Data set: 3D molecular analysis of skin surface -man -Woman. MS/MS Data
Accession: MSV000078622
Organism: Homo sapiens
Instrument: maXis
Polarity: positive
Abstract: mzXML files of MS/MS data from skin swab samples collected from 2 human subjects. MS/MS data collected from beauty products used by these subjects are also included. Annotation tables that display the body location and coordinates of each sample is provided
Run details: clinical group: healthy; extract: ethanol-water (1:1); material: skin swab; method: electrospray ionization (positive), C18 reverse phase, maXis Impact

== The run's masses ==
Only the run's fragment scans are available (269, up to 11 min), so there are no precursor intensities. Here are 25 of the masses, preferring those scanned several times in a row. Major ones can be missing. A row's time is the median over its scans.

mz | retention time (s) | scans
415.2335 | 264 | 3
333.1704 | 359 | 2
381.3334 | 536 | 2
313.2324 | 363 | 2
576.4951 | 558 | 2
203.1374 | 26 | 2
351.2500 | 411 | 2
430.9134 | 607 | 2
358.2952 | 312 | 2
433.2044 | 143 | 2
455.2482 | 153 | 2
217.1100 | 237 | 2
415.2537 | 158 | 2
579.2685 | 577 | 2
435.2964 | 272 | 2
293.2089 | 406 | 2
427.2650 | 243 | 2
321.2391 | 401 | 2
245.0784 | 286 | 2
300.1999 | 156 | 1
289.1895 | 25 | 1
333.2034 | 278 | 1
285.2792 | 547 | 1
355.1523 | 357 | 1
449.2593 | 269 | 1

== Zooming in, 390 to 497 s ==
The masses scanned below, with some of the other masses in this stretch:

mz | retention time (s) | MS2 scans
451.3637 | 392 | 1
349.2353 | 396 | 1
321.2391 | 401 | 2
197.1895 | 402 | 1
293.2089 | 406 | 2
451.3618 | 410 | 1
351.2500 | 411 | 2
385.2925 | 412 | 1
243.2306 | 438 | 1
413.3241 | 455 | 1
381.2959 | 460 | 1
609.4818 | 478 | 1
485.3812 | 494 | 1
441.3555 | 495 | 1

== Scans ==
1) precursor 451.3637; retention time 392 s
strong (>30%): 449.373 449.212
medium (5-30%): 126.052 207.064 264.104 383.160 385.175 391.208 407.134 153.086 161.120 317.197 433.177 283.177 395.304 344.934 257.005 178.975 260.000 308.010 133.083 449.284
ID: Ion formula probably C24H51O7+. A better scan would help confirm this. Much of the strong signal is not assigned to this ion.

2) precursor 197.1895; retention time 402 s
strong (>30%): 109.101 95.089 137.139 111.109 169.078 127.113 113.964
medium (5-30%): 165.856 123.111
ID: C13H25O+; most likely C13H24O as [M+H]+. No structure assigned. Much of the strong signal is not assigned to this ion.

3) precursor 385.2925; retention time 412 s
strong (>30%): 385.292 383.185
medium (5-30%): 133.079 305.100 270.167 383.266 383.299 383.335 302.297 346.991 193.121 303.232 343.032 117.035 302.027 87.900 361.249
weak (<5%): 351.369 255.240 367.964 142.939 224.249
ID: Ion formula probably C20H42NaO5+. This ion alone may not settle the call.

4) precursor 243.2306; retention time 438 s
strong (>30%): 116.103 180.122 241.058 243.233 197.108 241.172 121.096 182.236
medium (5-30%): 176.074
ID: Ion formula probably C15H31O2+. A better scan would help confirm this. Much of the strong signal is not assigned to this ion.

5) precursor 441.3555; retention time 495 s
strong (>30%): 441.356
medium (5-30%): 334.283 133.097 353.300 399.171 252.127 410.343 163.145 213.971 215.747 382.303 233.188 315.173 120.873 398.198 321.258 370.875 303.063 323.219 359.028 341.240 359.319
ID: Ion formula probably C24H50NaO5+. This ion alone may not settle the call.

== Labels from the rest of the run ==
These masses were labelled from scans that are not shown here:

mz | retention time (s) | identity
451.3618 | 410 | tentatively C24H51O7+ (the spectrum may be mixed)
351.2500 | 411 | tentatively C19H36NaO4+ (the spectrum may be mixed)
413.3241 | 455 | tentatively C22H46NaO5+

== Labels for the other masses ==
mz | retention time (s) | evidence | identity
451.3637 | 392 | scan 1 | tentatively C24H51O7+ (the spectrum may be mixed)
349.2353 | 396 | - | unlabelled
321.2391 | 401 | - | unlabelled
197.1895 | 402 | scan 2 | probably C13H24O [M+H]+ (the spectrum may be mixed)
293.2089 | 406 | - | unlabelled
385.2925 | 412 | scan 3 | tentatively C20H42NaO5+
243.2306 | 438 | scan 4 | tentatively C15H31O2+ (the spectrum may be mixed)
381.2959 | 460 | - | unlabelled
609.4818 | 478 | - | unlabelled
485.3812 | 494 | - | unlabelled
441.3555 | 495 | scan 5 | tentatively C24H50NaO5+